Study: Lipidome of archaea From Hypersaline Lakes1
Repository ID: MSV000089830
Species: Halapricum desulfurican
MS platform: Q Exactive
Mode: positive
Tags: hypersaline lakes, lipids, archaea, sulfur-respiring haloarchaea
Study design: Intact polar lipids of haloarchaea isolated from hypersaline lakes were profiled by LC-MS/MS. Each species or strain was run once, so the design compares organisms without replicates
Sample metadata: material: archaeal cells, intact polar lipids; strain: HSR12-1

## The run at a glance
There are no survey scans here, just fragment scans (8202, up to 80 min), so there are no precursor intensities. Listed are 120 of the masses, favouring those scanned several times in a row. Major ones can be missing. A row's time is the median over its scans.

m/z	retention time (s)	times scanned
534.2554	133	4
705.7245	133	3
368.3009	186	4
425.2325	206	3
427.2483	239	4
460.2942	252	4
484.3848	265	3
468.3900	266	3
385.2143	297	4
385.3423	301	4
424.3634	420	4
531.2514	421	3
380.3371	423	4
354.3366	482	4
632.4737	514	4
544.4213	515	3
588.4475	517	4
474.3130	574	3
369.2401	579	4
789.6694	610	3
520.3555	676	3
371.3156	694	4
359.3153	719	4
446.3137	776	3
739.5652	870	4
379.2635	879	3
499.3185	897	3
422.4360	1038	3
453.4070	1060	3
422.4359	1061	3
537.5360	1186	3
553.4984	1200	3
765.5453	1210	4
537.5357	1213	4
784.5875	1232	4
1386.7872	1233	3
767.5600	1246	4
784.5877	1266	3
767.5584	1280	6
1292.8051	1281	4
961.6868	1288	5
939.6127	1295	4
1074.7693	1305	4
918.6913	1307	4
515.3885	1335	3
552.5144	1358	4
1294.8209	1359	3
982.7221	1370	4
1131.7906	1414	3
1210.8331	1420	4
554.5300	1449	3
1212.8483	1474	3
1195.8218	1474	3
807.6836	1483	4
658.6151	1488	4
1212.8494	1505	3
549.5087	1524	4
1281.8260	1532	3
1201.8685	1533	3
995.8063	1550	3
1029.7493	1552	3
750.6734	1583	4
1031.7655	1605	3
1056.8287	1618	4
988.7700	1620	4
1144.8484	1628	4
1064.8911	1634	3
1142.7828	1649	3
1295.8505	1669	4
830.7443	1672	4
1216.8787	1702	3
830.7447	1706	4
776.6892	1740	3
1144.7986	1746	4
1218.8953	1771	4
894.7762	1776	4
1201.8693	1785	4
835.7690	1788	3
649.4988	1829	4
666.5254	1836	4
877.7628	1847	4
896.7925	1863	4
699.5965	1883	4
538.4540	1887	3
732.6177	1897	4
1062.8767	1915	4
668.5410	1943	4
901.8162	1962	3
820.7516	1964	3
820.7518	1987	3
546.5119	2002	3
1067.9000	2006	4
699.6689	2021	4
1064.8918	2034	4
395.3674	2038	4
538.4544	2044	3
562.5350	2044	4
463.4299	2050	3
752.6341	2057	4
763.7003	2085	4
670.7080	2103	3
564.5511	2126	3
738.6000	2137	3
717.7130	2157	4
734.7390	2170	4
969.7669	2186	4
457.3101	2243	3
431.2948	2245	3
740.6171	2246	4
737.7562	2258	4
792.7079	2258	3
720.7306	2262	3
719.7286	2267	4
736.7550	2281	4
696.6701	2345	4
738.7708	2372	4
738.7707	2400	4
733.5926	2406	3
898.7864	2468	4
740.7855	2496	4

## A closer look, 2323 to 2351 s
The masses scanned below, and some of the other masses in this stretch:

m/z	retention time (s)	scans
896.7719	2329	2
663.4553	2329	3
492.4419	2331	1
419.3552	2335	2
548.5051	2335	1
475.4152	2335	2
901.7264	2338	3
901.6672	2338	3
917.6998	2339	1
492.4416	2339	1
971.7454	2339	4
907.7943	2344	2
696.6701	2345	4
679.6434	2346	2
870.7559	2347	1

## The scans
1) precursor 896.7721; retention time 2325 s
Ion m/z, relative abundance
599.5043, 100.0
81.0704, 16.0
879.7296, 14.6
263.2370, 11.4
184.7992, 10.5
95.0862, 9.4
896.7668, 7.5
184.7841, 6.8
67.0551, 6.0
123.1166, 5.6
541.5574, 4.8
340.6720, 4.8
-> triacylglycerol; TG 54:6; C57H98O6; [M+NH4]+. Only the total of carbons and double bonds is known.
Annotated peaks: 67.0551: C5H7+ | 81.0704: C6H9+ | 95.0862: C7H11+ | 123.1166: C9H15+ | 541.5574: C35H73O3+ | 896.7668: precursor

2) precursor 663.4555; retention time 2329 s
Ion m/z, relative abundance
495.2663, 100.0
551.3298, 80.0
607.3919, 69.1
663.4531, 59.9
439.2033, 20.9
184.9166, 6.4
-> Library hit: Tris(2,4-di-tert-butylphenyl)phosphate; C42H63O4P; [M+H]+; CC(C)(C)c1ccc(OP(=O)(Oc2ccc(C(C)(C)C)cc2C(C)(C)C)Oc2ccc(C(C)(C)C)cc2C(C)(C)C)c(C(C)(C)C)c1. A positional isomer or stereoisomer could give the same spectrum.
Annotated peaks: 551.3298: C34H48O4P+ | 663.4531: precursor

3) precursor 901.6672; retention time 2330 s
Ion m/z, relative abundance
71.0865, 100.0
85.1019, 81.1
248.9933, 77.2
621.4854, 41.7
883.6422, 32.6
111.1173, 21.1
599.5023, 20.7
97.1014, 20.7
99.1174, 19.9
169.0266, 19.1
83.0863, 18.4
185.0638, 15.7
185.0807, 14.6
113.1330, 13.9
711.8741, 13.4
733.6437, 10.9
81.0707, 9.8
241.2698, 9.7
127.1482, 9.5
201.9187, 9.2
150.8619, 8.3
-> C47H99O11P2+; most likely C47H98O11P2 as [M+H]+. No structure assigned. Confidence 0.75.
Annotated peaks: 71.0865: C5H11+ | 81.0707: C6H9+ | 83.0863: C6H11+ | 85.1019: C6H13+ | 97.1014: C7H13+ | 99.1174: C7H15+ | 111.1173: C8H15+ | 113.1330: C8H17+ | 127.1482: C9H19+ | 169.0266: C4H10O5P+ | 248.9933: C4H11O8P2+ | 733.6437: C43H91O4P2+
Ranked candidates for C47H98O11P2 [M+H]+: 0.53 PGP-Me, COP(=O)(O)OCC(O)COP(=O)(O)OCC(COCCC(C)CCCC(C)CCCC(C)CCCC(C)C)OCCC(C)CCCC(C)CCCC(C)CCCC(C)C | 0.47 none of these

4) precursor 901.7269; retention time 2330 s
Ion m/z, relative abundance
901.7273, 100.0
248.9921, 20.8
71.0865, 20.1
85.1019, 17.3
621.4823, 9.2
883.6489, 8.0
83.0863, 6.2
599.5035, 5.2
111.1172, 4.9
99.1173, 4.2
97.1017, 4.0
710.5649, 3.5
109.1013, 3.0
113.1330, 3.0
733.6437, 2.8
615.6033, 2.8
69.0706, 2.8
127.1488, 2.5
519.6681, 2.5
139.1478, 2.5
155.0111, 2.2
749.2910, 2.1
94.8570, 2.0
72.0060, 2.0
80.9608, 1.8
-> The ion is C57H98NaO6+. Confidence 1.00. Likely class: Glycerolipids.
Annotated peaks: 69.0706: C5H9+ | 71.0865: C5H11+ | 83.0863: C6H11+ | 85.1019: C6H13+ | 97.1017: C7H13+ | 99.1173: C7H15+ | 109.1013: C8H13+ | 111.1172: C8H15+ | 113.1330: C8H17+ | 127.1488: C9H19+ | 599.5035: C37H68NaO4+ | 901.7273: precursor

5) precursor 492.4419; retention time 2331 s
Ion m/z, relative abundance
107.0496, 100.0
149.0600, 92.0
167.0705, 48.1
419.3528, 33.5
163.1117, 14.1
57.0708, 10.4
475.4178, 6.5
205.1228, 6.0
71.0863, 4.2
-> C31H58NO3+; most likely C31H54O3 as [M+NH4]+. No structure assigned. Confidence 0.99.
Annotated peaks: 57.0708: C4H9+ | 71.0863: C5H11+ | 107.0496: C7H7O+ | 149.0600: C9H9O2+ | 163.1117: C11H15O+ | 167.0705: C9H11O3+ | 205.1228: C13H17O2+ | 419.3528: C27H47O3+ (C4H11N lost) | 475.4178: C31H55O3+ (NH3 lost)
Ranked candidates for C31H54O3 [M+NH4]+: 0.62 octadecyl 3-(3-tert-butyl-4-hydroxyphenyl)propanoate, CCCCCCCCCCCCCCCCCCOC(=O)CCc1ccc(O)c(C(C)(C)C)c1 | 0.04 tetradecyl 3-(3,5-ditert-butyl-4-hydroxyphenyl)propanoate, CCCCCCCCCCCCCCOC(=O)CCc1cc(C(C)(C)C)c(O)c(C(C)(C)C)c1 | 0.34 none of these

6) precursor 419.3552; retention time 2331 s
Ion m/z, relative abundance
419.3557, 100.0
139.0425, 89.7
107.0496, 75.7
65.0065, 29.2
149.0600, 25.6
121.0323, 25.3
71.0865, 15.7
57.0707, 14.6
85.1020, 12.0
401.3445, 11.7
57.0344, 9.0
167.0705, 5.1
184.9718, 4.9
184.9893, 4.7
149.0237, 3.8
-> Small ions: 107.0496 C7H7O+, 85.1020 C6H13+.

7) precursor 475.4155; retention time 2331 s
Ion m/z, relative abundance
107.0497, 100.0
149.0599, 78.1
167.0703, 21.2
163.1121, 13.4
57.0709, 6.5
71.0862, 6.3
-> The ion is C31H55O3+. May be an in-source fragment. Confidence 1.00.
Annotated peaks: 57.0709: C4H9+ | 71.0862: C5H11+ | 107.0497: C7H7O+ | 149.0599: C9H9O2+ | 163.1121: C11H15O+ | 167.0703: C9H11O3+

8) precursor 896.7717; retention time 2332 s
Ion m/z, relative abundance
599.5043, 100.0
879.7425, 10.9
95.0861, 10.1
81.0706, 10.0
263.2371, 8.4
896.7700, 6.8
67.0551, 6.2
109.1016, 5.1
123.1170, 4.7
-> triacylglycerol; TG 54:6; C57H98O6; [M+NH4]+.
Annotated peaks: 67.0551: C5H7+ | 81.0706: C6H9+ | 95.0861: C7H11+ | 109.1016: C8H13+ | 123.1170: C9H15+ | 896.7700: precursor

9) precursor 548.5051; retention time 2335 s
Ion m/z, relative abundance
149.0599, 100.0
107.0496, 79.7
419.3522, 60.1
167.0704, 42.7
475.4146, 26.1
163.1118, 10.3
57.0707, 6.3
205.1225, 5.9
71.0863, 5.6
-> [M+NH4]+ of C35H62O3; probably Irganox 1076, CCCCCCCCCCCCCCCCCCOC(=O)CCc1cc(C(C)(C)C)c(O)c(C(C)(C)C)c1 or a near isomer. Confidence 0.73. Likely class: Fatty Acyls.
Annotated peaks: 57.0707: C4H9+ | 71.0863: C5H11+ | 107.0496: C7H7O+ | 149.0599: C9H9O2+ | 163.1118: C11H15O+ | 167.0704: C9H11O3+ | 205.1225: C13H17O2+

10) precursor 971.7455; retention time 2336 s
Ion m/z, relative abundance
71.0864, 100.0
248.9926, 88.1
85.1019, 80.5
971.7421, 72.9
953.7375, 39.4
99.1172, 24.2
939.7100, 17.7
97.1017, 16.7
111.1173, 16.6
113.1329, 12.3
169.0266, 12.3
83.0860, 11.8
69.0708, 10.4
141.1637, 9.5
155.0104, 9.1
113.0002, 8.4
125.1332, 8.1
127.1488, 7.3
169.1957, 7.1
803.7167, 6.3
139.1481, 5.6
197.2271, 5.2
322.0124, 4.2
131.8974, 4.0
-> Losses from the precursor: H2O to 953.7375. Small ions: 169.1957 C12H25+, 127.1488 C9H19+, 125.1332 C9H17+, 113.1329 C8H17+, 111.1173 C8H15+, 99.1172 C7H15+, 97.1017 C7H13+, 85.1019 C6H13+, 83.0860 C6H11+.

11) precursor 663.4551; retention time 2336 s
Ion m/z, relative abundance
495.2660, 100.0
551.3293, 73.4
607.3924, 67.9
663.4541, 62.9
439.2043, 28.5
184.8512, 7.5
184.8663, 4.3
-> [M+H]+ of C42H63O4P, probably Tris(2,4-di-tert-butylphenyl)phosphate, CC(C)(C)c1ccc(OP(=O)(Oc2ccc(C(C)(C)C)cc2C(C)(C)C)Oc2ccc(C(C)(C)C)cc2C(C)(C)C)c(C(C)(C)C)c1.

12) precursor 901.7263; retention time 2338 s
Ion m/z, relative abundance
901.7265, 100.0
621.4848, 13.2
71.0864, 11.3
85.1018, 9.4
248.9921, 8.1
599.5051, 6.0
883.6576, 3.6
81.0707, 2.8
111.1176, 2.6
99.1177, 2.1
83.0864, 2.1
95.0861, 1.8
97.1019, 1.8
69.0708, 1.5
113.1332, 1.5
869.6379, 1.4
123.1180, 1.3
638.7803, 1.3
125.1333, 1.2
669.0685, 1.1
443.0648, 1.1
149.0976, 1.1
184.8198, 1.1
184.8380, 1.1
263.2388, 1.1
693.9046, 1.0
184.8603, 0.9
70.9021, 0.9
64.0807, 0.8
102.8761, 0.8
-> The ion is C57H98NaO6+. Confidence 1.00. Likely class: Glycerolipids.
Annotated peaks: 69.0708: C5H9+ | 71.0864: C5H11+ | 81.0707: C6H9+ | 83.0864: C6H11+ | 85.1018: C6H13+ | 95.0861: C7H11+ | 97.1019: C7H13+ | 99.1177: C7H15+ | 111.1176: C8H15+ | 113.1332: C8H17+ | 123.1180: C9H15+ | 125.1333: C9H17+ | 149.0976: C10H13O+ | 263.2388: C18H31O+ | 901.7265: precursor

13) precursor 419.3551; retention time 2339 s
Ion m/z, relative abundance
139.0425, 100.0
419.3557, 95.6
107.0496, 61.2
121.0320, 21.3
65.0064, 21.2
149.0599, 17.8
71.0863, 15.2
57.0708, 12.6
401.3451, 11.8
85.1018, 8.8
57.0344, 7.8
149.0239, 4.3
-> Losses from the precursor: H2O to 401.3451. Small ions: 107.0496 C7H7O+, 85.1018 C6H13+, 71.0863 C5H11+.

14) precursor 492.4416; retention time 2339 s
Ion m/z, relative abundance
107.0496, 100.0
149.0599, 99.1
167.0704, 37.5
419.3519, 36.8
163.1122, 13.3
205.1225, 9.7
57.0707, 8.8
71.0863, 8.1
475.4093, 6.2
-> C31H58NO3+; most likely C31H54O3 as [M+NH4]+. No structure assigned. Confidence 0.99.
Annotated peaks: 57.0707: C4H9+ | 71.0863: C5H11+ | 107.0496: C7H7O+ | 149.0599: C9H9O2+ | 163.1122: C11H15O+ | 167.0704: C9H11O3+ | 205.1225: C13H17O2+
Ranked candidates for C31H54O3 [M+NH4]+: 0.62 octadecyl 3-(3-tert-butyl-4-hydroxyphenyl)propanoate, CCCCCCCCCCCCCCCCCCOC(=O)CCc1ccc(O)c(C(C)(C)C)c1 | 0.04 tetradecyl 3-(3,5-ditert-butyl-4-hydroxyphenyl)propanoate, CCCCCCCCCCCCCCOC(=O)CCc1cc(C(C)(C)C)c(O)c(C(C)(C)C)c1 | 0.34 none of these

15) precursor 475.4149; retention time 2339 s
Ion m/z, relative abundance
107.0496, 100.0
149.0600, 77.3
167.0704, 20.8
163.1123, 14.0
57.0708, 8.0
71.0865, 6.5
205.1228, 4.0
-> The ion is C31H55O3+. May be an in-source fragment. Confidence 1.00.
Annotated peaks: 57.0708: C4H9+ | 71.0865: C5H11+ | 107.0496: C7H7O+ | 149.0600: C9H9O2+ | 163.1123: C11H15O+ | 167.0704: C9H11O3+ | 205.1228: C13H17O2+

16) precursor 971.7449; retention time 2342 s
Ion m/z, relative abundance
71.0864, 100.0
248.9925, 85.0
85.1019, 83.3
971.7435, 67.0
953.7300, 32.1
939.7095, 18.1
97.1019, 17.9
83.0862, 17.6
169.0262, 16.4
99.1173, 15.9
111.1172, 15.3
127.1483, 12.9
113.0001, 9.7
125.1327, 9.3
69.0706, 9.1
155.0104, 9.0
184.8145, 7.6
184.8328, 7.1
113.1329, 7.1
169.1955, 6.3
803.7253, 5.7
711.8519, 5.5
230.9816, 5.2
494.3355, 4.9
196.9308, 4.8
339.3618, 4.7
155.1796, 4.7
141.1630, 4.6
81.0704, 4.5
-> Small ions: 169.1955 C12H25+, 127.1483 C9H19+, 125.1327 C9H17+, 113.1329 C8H17+, 111.1172 C8H15+, 99.1173 C7H15+, 97.1019 C7H13+, 85.1019 C6H13+, 83.0862 C6H11+, 71.0864 C5H11+, 69.0706 C5H9+.

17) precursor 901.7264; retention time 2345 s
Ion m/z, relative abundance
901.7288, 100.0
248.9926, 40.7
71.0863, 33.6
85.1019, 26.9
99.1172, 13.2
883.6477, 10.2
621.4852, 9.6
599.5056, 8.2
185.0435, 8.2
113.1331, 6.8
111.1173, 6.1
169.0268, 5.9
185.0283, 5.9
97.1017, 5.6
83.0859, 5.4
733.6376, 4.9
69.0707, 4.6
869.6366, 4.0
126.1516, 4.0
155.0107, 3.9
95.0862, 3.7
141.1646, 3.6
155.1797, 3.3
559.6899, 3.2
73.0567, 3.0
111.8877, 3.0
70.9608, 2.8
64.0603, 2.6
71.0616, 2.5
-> The ion is C57H98NaO6+. Confidence 1.00.
Annotated peaks: 69.0707: C5H9+ | 71.0863: C5H11+ | 83.0859: C6H11+ | 85.1019: C6H13+ | 95.0862: C7H11+ | 97.1017: C7H13+ | 99.1172: C7H15+ | 111.1173: C8H15+ | 113.1331: C8H17+ | 141.1646: C10H21+ | 155.1797: C11H23+ | 169.0268: C9H6NaO2+ | 185.0435: C6H10NaO5+ | 733.6376: C46H85O6+ | 901.7288: precursor

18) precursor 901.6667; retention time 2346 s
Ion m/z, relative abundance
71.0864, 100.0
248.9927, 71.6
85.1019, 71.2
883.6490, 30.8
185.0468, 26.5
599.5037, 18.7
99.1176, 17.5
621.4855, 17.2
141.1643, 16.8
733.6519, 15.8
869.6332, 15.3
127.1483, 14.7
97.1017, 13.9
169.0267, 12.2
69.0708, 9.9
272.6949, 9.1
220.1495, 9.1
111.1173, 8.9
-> [M+H]+ of C47H98O11P2; a weak lead is PGP-Me, COP(=O)(O)OCC(O)COP(=O)(O)OCC(COCCC(C)CCCC(C)CCCC(C)CCCC(C)C)OCCC(C)CCCC(C)CCCC(C)CCCC(C)C or something close to it. Confidence 0.51.
Annotated peaks: 69.0708: C5H9+ | 71.0864: C5H11+ | 85.1019: C6H13+ | 97.1017: C7H13+ | 99.1176: C7H15+ | 111.1173: C8H15+ | 127.1483: C9H19+ | 141.1643: C10H21+ | 169.0267: C4H10O5P+ | 248.9927: C4H11O8P2+ | 733.6519: C43H90O6P+

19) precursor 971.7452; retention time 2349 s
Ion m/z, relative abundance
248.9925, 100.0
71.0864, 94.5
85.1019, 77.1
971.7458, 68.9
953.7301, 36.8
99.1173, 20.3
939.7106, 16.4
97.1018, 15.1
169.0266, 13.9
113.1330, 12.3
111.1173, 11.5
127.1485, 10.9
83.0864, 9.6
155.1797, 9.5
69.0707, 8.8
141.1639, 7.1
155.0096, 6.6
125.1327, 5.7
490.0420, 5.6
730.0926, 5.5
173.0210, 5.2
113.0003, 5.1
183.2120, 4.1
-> Small ions: 155.1797 C11H23+, 127.1485 C9H19+, 125.1327 C9H17+, 113.1330 C8H17+, 111.1173 C8H15+, 99.1173 C7H15+, 97.1018 C7H13+, 85.1019 C6H13+, 83.0864 C6H11+, 71.0864 C5H11+, 69.0707 C5H9+.

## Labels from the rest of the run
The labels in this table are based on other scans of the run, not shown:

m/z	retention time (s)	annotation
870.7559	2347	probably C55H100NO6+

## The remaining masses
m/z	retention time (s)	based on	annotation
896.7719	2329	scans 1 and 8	TG 54:6, C57H98O6 [M+NH4]+
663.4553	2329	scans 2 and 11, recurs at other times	putatively Tris(2,4-di-tert-butylphenyl)phosphate, C42H63O4P [M+H]+, usually a lab contaminant (perhaps background, or a peak's tail)
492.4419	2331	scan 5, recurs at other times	probably C31H54O3 [M+NH4]+ (perhaps background, or a peak's tail)
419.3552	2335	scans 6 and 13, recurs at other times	unknown (perhaps background, or a peak's tail)
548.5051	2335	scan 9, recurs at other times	likely Irganox 1076 or an isomer, C35H62O3 [M+NH4]+, usually a lab contaminant (perhaps background, or a peak's tail)
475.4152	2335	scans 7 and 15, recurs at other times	C31H55O3+ (perhaps background, or a peak's tail)
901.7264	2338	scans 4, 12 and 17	C57H98NaO6+
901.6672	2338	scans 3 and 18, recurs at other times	tentatively PGP-Me or an isomer, C47H98O11P2 [M+H]+ (perhaps background, or a peak's tail)
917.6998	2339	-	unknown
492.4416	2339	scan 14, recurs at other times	probably C31H54O3 [M+NH4]+ (perhaps background, or a peak's tail)
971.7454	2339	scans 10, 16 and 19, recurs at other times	unknown (perhaps background, or a peak's tail)
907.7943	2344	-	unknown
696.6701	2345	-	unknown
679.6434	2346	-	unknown